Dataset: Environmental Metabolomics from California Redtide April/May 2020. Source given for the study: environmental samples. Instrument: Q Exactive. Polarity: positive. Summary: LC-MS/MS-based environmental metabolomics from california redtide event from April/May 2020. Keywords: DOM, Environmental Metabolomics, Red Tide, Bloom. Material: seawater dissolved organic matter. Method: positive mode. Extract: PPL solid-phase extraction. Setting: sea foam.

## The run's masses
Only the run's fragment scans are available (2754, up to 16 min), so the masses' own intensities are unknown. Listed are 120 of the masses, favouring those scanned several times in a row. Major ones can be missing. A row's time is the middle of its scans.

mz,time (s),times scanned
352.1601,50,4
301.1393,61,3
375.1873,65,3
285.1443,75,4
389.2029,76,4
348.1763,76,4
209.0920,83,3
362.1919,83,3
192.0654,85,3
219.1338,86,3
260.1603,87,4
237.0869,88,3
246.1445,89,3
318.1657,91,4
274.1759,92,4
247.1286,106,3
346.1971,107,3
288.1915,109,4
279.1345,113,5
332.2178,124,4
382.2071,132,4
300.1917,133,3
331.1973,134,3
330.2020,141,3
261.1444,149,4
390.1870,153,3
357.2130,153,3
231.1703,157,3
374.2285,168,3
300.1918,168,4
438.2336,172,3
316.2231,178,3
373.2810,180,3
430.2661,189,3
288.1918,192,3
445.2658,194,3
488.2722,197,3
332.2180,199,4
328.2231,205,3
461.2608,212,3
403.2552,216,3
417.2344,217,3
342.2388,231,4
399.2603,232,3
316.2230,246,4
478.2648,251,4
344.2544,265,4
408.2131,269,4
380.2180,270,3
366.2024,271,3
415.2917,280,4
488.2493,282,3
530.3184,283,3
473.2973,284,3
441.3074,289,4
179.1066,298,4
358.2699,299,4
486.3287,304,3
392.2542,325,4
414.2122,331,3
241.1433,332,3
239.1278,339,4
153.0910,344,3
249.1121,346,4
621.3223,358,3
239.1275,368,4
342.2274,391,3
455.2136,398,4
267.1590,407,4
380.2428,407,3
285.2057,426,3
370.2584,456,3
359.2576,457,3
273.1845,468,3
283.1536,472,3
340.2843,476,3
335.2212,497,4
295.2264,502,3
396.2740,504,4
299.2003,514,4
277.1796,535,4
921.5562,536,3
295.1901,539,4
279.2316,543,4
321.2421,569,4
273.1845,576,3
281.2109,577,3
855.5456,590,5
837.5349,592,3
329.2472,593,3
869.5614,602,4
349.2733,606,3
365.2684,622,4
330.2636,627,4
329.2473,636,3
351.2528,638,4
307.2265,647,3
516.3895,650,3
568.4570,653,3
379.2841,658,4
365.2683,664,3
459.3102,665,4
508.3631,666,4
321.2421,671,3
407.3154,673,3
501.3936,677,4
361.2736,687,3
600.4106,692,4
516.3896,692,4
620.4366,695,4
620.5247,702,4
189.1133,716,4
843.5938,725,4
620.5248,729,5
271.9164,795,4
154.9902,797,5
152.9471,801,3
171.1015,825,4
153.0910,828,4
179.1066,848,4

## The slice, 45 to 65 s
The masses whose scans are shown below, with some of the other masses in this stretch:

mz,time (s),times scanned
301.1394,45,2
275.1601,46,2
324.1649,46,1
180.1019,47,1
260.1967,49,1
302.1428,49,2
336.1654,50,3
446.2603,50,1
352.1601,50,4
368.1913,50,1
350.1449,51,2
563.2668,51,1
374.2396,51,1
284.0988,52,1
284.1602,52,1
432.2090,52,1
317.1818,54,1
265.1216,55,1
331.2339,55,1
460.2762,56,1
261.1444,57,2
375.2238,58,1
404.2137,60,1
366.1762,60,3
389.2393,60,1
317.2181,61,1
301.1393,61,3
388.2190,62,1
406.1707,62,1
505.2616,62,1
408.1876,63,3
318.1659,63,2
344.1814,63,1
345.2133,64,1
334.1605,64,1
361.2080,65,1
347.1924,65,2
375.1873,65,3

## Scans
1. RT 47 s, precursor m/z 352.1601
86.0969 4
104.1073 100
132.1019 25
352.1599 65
Precursor ion composition C14H26NO9+; no structure assigned.

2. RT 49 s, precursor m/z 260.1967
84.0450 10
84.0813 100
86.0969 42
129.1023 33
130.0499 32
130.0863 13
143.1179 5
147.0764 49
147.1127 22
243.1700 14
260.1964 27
Ion C12H26N3O3+, likely [M+H]+ of C12H25N3O3; structure open. Estimated probability 1.00. Class: Carboxylic acids and derivatives.
Structure candidates for C12H25N3O3 [M+H]+, most likely first: Lysyl-Isoleucine, CCC(C)C(NC(=O)C(N)CCCCN)C(=O)O (0.09); isoleucyl-lysine, CCC(C)C(N)C(=O)NC(CCCCN)C(=O)O (0.05); H-Lys-Leu-OH, CC(C)CC(NC(=O)C(N)CCCCN)C(=O)O (0.05); 6-amino-2-(2-aminohexanoylamino)hexanoic acid, CCCCC(N)C(=O)NC(CCCCN)C(=O)O (0.03); none of these (0.78)
Annotated peaks: 84.0450 C4H6NO+ loss of C8H20N2O2; 84.0813 C5H10N+ loss of C7H16N2O3; 86.0969 C5H12N+ loss of C7H14N2O3; 129.1023 C6H13N2O+ loss of C6H13NO2; 130.0499 C5H8NO3+ loss of C7H18N2; 130.0863 C6H12NO2+ loss of C6H14N2O; 143.1179 C7H15N2O+ loss of C5H11NO2; 147.0764 C5H11N2O3+ loss of C7H15N; 147.1127 C6H15N2O2+ loss of C6H11NO; 243.1700 C12H23N2O3+ loss of NH3; 260.1964 precursor

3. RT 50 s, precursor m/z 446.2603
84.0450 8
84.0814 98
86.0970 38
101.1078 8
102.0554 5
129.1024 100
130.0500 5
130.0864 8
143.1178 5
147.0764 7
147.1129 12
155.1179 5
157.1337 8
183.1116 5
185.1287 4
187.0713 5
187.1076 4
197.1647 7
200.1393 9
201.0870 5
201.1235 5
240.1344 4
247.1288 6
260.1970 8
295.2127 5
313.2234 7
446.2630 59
Ion C19H36N5O7+, likely [M+H]+ of C19H35N5O7; structure open. Estimated probability 0.87.
Annotated peaks: 84.0450 C4H6NO+; 84.0814 C5H10N+; 86.0970 C5H12N+; 101.1078 C5H13N2+; 102.0554 C4H8NO2+; 129.1024 C6H13N2O+; 130.0500 C5H8NO3+; 130.0864 C6H12NO2+; 143.1178 C7H15N2O+; 147.0764 C5H11N2O3+; 147.1129 C6H15N2O2+; 155.1179 C8H15N2O+; 157.1337 C8H17N2O+; 185.1287 C9H17N2O2+; 187.0713 C7H11N2O4+; 187.1076 C8H15N2O3+; 197.1647 C11H21N2O+; 200.1393 C9H18N3O2+; 201.0870 C8H13N2O4+; 201.1235 C9H17N2O3+; 240.1344 C11H18N3O3+; 247.1288 C10H19N2O5+ loss of C9H17N3O2; 260.1970 C12H26N3O3+ loss of C7H10N2O4; 313.2234 C15H29N4O3+ loss of C4H7NO4; 446.2630 precursor

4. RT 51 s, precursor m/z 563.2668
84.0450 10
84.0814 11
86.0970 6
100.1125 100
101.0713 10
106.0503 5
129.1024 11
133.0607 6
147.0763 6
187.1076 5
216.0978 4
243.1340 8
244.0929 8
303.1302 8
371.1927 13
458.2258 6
Low-mass fragments fit 147.0763 C5H11N2O3+, 129.1024 C6H13N2O+, 101.0713 C4H9N2O+, 100.1125 C6H14N+, 86.0970 C5H12N+, 84.0814 C5H10N+, 84.0450 C4H6NO+. Tentative formulas, best first: C22H39N6O11+ 0.47. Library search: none.

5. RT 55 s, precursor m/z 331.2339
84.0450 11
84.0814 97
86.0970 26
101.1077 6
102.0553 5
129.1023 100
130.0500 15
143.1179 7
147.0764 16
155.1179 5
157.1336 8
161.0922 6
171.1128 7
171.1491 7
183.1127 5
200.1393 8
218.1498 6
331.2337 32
[M+H]+ of C15H30N4O4; a weak lead is Lys-Ala-Leu, CC(C)CC(NC(=O)C(C)NC(=O)C(N)CCCCN)C(=O)O or something close to it. Estimated probability 0.52. Class: Polypeptides.
Annotated peaks: 84.0450 C4H6NO+; 84.0814 C5H10N+; 86.0970 C5H12N+; 101.1077 C5H13N2+; 102.0553 C4H8NO2+; 129.1023 C6H13N2O+; 130.0500 C5H8NO3+; 143.1179 C7H15N2O+ loss of C8H16N2O3; 147.0764 C5H11N2O3+ loss of C10H20N2O; 155.1179 C8H15N2O+ loss of C7H16N2O3; 157.1336 C8H17N2O+ loss of C7H14N2O3; 161.0922 C6H13N2O3+ loss of C9H18N2O; 171.1128 C8H15N2O2+ loss of C7H16N2O2; 171.1491 C9H19N2O+ loss of C6H12N2O3; 183.1127 C9H15N2O2+ loss of C6H16N2O2; 200.1393 C9H18N3O2+ loss of C6H13NO2; 218.1498 C9H20N3O3+ loss of C6H11NO; 331.2337 precursor

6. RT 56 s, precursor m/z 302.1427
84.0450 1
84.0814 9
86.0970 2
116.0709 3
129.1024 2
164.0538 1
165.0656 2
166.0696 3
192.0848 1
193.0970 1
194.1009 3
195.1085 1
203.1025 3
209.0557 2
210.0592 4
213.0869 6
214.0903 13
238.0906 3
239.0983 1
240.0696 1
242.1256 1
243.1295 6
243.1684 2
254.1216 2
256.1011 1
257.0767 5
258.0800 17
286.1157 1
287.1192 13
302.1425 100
Ion formula C13H21N2O6+; adduct and structure open. What was isolated is the M+1 isotope of that ion.

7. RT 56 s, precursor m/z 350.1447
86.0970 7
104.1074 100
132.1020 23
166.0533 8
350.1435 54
Low-mass fragments fit 132.1020 C6H14NO2+, 104.1074 C5H14NO+, 86.0970 C5H12N+. Possible markers: 104.1074 (choline). Tentative formulas, best first: C15H28NO4S2+ 0.19. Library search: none.

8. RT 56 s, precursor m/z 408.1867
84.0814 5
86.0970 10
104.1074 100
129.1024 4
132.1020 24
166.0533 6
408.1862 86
Low-mass fragments fit 132.1020 C6H14NO2+, 104.1074 C5H14NO+, 86.0970 C5H12N+, 84.0814 C5H10N+. Possible markers: 104.1074 (choline). No formula scored well. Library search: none.

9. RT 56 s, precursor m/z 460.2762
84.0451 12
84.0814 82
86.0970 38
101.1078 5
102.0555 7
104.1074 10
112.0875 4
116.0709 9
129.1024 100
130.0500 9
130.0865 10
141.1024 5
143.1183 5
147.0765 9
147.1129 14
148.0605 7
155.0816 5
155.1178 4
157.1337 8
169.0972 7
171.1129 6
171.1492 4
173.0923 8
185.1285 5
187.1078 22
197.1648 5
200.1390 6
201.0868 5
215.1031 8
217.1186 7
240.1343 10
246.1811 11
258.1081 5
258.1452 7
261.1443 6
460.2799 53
Ion C20H38N5O7+, likely [M+H]+ of C20H37N5O7; structure open. Estimated probability 0.82.
Annotated peaks: 84.0451 C4H6NO+; 84.0814 C5H10N+; 86.0970 C5H12N+; 101.1078 C5H13N2+; 102.0555 C4H8NO2+; 104.1074 C5H14NO+; 112.0875 C5H10N3+; 116.0709 C5H10NO2+; 129.1024 C6H13N2O+; 130.0500 C5H8NO3+; 130.0865 C6H12NO2+; 141.1024 C7H13N2O+; 143.1183 C7H15N2O+; 147.0765 C5H11N2O3+; 147.1129 C6H15N2O2+; 148.0605 C5H10NO4+; 155.0816 C7H11N2O2+; 155.1178 C8H15N2O+; 157.1337 C8H17N2O+; 169.0972 C8H13N2O2+; 171.1129 C8H15N2O2+; 171.1492 C9H19N2O+; 173.0923 C7H13N2O3+; 185.1285 C9H17N2O2+; 187.1078 C8H15N2O3+; 197.1648 C11H21N2O+; 200.1390 C9H18N3O2+; 201.0868 C8H13N2O4+; 215.1031 C9H15N2O4+; 217.1186 C9H17N2O4+; 240.1343 C11H18N3O3+; 246.1811 C11H24N3O3+; 258.1081 C10H16N3O5+; 258.1452 C11H20N3O4+; 261.1443 C11H21N2O5+ loss of C9H17N3O2; 460.2799 precursor

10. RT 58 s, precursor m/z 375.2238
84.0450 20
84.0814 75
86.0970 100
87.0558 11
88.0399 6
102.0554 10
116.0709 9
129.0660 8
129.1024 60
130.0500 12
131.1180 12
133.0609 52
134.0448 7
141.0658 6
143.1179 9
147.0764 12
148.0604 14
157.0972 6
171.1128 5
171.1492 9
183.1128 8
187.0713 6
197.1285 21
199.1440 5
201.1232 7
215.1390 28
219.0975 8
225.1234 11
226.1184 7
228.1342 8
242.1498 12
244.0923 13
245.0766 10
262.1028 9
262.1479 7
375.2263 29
Best ion formula, uncertain: C16H31N4O6+. Estimated probability 0.58.
Annotated peaks: 84.0450 C4H6NO+; 84.0814 C5H10N+; 86.0970 C5H12N+; 87.0558 C3H7N2O+; 88.0399 C3H6NO2+; 102.0554 C4H8NO2+; 116.0709 C5H10NO2+; 129.0660 C5H9N2O2+; 129.1024 C6H13N2O+; 130.0500 C5H8NO3+; 131.1180 C6H15N2O+; 133.0609 C4H9N2O3+; 134.0448 C4H8NO4+; 141.0658 C6H9N2O2+; 143.1179 C7H15N2O+; 147.0764 C5H11N2O3+; 148.0604 C5H10NO4+; 157.0972 C7H13N2O2+; 171.1128 C8H15N2O2+; 171.1492 C9H19N2O+; 183.1128 C9H15N2O2+ loss of C7H16N2O4; 187.0713 C7H11N2O4+ loss of C9H20N2O2; 197.1285 C10H17N2O2+ loss of C6H14N2O4; 199.1440 C10H19N2O2+ loss of C6H12N2O4; 201.1232 C9H17N2O3+ loss of C7H14N2O3; 215.1390 C10H19N2O3+ loss of C6H12N2O3; 219.0975 C8H15N2O5+ loss of C8H16N2O; 225.1234 C11H17N2O3+ loss of C5H14N2O3; 226.1184 C10H16N3O3+ loss of C6H15NO3; 228.1342 C10H18N3O3+ loss of C6H13NO3; 242.1498 C11H20N3O3+ loss of C5H11NO3; 244.0923 C9H14N3O5+ loss of C7H17NO; 245.0766 C9H13N2O6+ loss of C7H18N2; 262.1028 C9H16N3O6+ loss of C7H15N; 375.2263 precursor

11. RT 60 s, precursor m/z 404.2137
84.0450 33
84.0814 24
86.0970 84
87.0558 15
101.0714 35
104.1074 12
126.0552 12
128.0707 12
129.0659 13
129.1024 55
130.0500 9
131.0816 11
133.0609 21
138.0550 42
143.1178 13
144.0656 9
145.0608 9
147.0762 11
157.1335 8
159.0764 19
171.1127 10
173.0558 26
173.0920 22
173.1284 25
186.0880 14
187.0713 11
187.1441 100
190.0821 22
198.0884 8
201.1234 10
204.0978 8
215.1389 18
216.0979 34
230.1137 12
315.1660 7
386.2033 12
Ion C16H30N5O7+, likely [M+H]+ of C16H29N5O7; structure open. Estimated probability 0.78.
Annotated peaks: 84.0450 C4H6NO+; 84.0814 C5H10N+; 86.0970 C5H12N+; 87.0558 C3H7N2O+; 101.0714 C4H9N2O+; 104.1074 C5H14NO+; 126.0552 C6H8NO2+; 128.0707 C6H10NO2+; 129.0659 C5H9N2O2+; 129.1024 C6H13N2O+; 130.0500 C5H8NO3+; 133.0609 C4H9N2O3+; 138.0550 C7H8NO2+; 143.1178 C7H15N2O+; 144.0656 C6H10NO3+; 145.0608 C5H9N2O3+; 147.0762 C5H11N2O3+; 157.1335 C8H17N2O+; 159.0764 C6H11N2O3+; 171.1127 C8H15N2O2+; 173.0558 C6H9N2O4+; 173.0920 C7H13N2O3+; 173.1284 C8H17N2O2+; 186.0880 C7H12N3O3+; 187.0713 C7H11N2O4+; 187.1441 C9H19N2O2+; 190.0821 C6H12N3O4+; 198.0884 C8H12N3O3+; 201.1234 C9H17N2O3+; 204.0978 C7H14N3O4+; 215.1389 C10H19N2O3+ loss of C6H11N3O4; 216.0979 C8H14N3O4+ loss of C8H16N2O3; 230.1137 C9H16N3O4+ loss of C7H14N2O3; 315.1660 C13H23N4O5+ loss of C3H7NO2; 386.2033 C16H28N5O6+ loss of H2O

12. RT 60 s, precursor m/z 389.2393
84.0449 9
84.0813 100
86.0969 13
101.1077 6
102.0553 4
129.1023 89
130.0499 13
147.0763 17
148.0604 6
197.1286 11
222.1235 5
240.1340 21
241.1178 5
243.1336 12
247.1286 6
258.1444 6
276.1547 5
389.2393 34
Ion C17H33N4O6+, likely [M+H]+ of C17H32N4O6; structure open. Estimated probability 0.97.
Structure candidates for C17H32N4O6 [M+H]+, most likely first: Lys-Glu-Ile, CCC(C)C(NC(=O)C(CCC(=O)O)NC(=O)C(N)CCCCN)C(=O)O (0.08); Lys-Glu-Leu, CC(C)CC(NC(=O)C(CCC(=O)O)NC(=O)C(N)CCCCN)C(=O)O (0.08); none of these (0.84)
Annotated peaks: 84.0449 C4H6NO+; 84.0813 C5H10N+; 86.0969 C5H12N+; 101.1077 C5H13N2+; 102.0553 C4H8NO2+; 129.1023 C6H13N2O+; 130.0499 C5H8NO3+; 147.0763 C5H11N2O3+; 148.0604 C5H10NO4+; 197.1286 C10H17N2O2+ loss of C7H16N2O4; 240.1340 C11H18N3O3+ loss of C6H15NO3; 241.1178 C11H17N2O4+ loss of C6H16N2O2; 243.1336 C11H19N2O4+ loss of C6H14N2O2; 247.1286 C10H19N2O5+ loss of C7H14N2O; 258.1444 C11H20N3O4+ loss of C6H13NO2; 389.2393 precursor

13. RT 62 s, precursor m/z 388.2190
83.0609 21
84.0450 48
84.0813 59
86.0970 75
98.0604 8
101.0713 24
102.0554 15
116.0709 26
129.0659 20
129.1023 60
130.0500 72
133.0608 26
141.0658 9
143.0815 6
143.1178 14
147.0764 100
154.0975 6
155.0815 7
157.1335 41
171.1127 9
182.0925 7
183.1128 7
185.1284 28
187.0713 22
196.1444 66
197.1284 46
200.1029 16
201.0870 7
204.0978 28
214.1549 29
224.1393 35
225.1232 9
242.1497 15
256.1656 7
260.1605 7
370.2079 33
[M+H]+ of C16H29N5O6; a weak lead is Gln-Leu-Gln, CC(C)CC(NC(=O)C(N)CCC(N)=O)C(=O)NC(CCC(N)=O)C(=O)O or something close to it. Estimated probability 0.51. Class: Polypeptides.
Structure candidates for C16H29N5O6 [M+H]+, most likely first: Gln-Leu-Gln, CC(C)CC(NC(=O)C(N)CCC(N)=O)C(=O)NC(CCC(N)=O)C(=O)O (0.14); none of these (0.86)
Annotated peaks: 83.0609 C4H7N2+; 84.0450 C4H6NO+; 84.0813 C5H10N+; 86.0970 C5H12N+; 98.0604 C5H8NO+; 101.0713 C4H9N2O+; 102.0554 C4H8NO2+; 116.0709 C5H10NO2+; 129.0659 C5H9N2O2+; 129.1023 C6H13N2O+; 130.0500 C5H8NO3+; 133.0608 C4H9N2O3+; 141.0658 C6H9N2O2+; 143.0815 C6H11N2O2+; 143.1178 C7H15N2O+; 147.0764 C5H11N2O3+; 154.0975 C7H12N3O+; 155.0815 C7H11N2O2+; 157.1335 C8H17N2O+; 171.1127 C8H15N2O2+; 182.0925 C8H12N3O2+; 183.1128 C9H15N2O2+; 185.1284 C9H17N2O2+; 187.0713 C7H11N2O4+; 196.1444 C10H18N3O+ loss of C6H12N2O5; 197.1284 C10H17N2O2+ loss of C6H13N3O4; 200.1029 C8H14N3O3+ loss of C8H16N2O3; 201.0870 C8H13N2O4+ loss of C8H17N3O2; 204.0978 C7H14N3O4+ loss of C9H16N2O2; 214.1549 C10H20N3O2+ loss of C6H10N2O4; 224.1393 C11H18N3O2+ loss of C5H12N2O4; 225.1232 C11H17N2O3+ loss of C5H13N3O3; 242.1497 C11H20N3O3+ loss of C5H10N2O3; 256.1656 C12H22N3O3+ loss of C4H8N2O3; 260.1605 C11H22N3O4+ loss of C5H8N2O2; 370.2079 C16H28N5O5+ loss of H2O

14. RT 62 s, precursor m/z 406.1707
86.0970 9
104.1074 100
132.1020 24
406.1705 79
Low-mass fragments fit 132.1020 C6H14NO2+, 104.1074 C5H14NO+, 86.0970 C5H12N+. Possible markers: 104.1074 (choline). No formula scored well. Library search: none.

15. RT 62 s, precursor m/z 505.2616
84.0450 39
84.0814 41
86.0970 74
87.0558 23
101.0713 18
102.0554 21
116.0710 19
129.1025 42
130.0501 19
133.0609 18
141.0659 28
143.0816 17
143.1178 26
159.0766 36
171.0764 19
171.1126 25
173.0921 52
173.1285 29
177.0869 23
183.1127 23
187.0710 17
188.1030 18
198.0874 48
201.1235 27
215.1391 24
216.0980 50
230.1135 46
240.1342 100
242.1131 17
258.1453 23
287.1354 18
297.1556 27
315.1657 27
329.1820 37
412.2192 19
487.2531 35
Precursor loses H2O to 487.2531. Low-mass fragments fit 173.1285 C8H17N2O2+, 173.0921 C7H13N2O3+, 171.1126 C8H15N2O2+, 171.0764 C7H11N2O3+, 159.0766 C6H11N2O3+, 143.1178 C7H15N2O+, 143.0816 C6H11N2O2+, 141.0659 C6H9N2O2+, 130.0501 C5H8NO3+, 129.1025 C6H13N2O+, 116.0710 C5H10NO2+, 102.0554 C4H8NO2+, 101.0713 C4H9N2O+, 87.0558 C3H7N2O+, 86.0970 C5H12N+, 84.0814 C5H10N+, 84.0450 C4H6NO+. Possible markers: 86.0970 (leucine or isoleucine immonium), 84.0814 (lysine or pipecolate immonium), 84.0450 (glutamate or glutamine fragment). Tentative formulas, best first: C20H37N6O9+ 0.09. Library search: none.

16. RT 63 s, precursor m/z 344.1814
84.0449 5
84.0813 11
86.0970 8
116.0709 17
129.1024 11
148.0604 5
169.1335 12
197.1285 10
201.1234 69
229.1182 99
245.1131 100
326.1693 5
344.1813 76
[M+H]+ of C15H25N3O6; a weak lead is Val-Glu-Pro, CC(C)C(N)C(=O)NC(CCC(=O)O)C(=O)N1CCCC1C(=O)O or something close to it. Estimated probability 0.50.
Structure candidates for C15H25N3O6 [M+H]+, most likely first: Val-Glu-Pro, CC(C)C(N)C(=O)NC(CCC(=O)O)C(=O)N1CCCC1C(=O)O (0.26); none of these (0.74)
Annotated peaks: 84.0449 C4H6NO+; 84.0813 C5H10N+; 86.0970 C5H12N+; 116.0709 C5H10NO2+; 129.1024 C6H13N2O+; 148.0604 C5H10NO4+ loss of C10H16N2O2; 169.1335 C9H17N2O+ loss of C6H9NO5; 197.1285 C10H17N2O2+ loss of C5H9NO4; 201.1234 C9H17N2O3+ loss of C6H9NO3; 229.1182 C10H17N2O4+ loss of C5H9NO2; 245.1131 C10H17N2O5+ loss of C5H9NO; 344.1813 precursor

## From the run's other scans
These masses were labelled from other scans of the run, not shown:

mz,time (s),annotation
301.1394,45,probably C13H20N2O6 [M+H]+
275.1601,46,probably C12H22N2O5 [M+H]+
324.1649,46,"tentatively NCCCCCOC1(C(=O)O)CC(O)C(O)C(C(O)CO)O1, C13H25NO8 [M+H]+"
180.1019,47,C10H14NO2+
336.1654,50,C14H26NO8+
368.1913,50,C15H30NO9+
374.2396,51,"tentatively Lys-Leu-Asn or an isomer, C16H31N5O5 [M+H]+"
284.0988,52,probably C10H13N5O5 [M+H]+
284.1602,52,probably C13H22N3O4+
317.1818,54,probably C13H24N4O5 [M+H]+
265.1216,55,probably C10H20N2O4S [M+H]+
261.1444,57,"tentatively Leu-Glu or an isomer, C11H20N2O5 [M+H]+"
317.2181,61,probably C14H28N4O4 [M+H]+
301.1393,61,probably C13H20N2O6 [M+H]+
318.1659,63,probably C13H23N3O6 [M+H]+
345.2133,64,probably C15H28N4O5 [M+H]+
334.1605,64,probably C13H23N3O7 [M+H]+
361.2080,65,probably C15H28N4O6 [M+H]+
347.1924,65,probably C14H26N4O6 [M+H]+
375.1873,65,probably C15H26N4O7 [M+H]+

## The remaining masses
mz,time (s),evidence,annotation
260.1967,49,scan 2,probably C12H25N3O3 [M+H]+
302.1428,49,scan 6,perhaps an isotope peak of C13H21N2O6+
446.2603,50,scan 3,probably C19H35N5O7 [M+H]+
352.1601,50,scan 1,C14H26NO9+
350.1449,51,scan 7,no label
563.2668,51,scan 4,no label
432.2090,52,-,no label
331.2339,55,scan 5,"tentatively Lys-Ala-Leu or an isomer, C15H30N4O4 [M+H]+"
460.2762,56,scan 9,probably C20H37N5O7 [M+H]+
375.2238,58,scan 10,tentatively C16H31N4O6+
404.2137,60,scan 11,probably C16H29N5O7 [M+H]+
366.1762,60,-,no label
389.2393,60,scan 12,probably C17H32N4O6 [M+H]+
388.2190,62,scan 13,"tentatively Gln-Leu-Gln or an isomer, C16H29N5O6 [M+H]+"
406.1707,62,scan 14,no label
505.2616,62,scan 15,no label
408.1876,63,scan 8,no label
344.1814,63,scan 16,"tentatively Val-Glu-Pro or an isomer, C15H25N3O6 [M+H]+"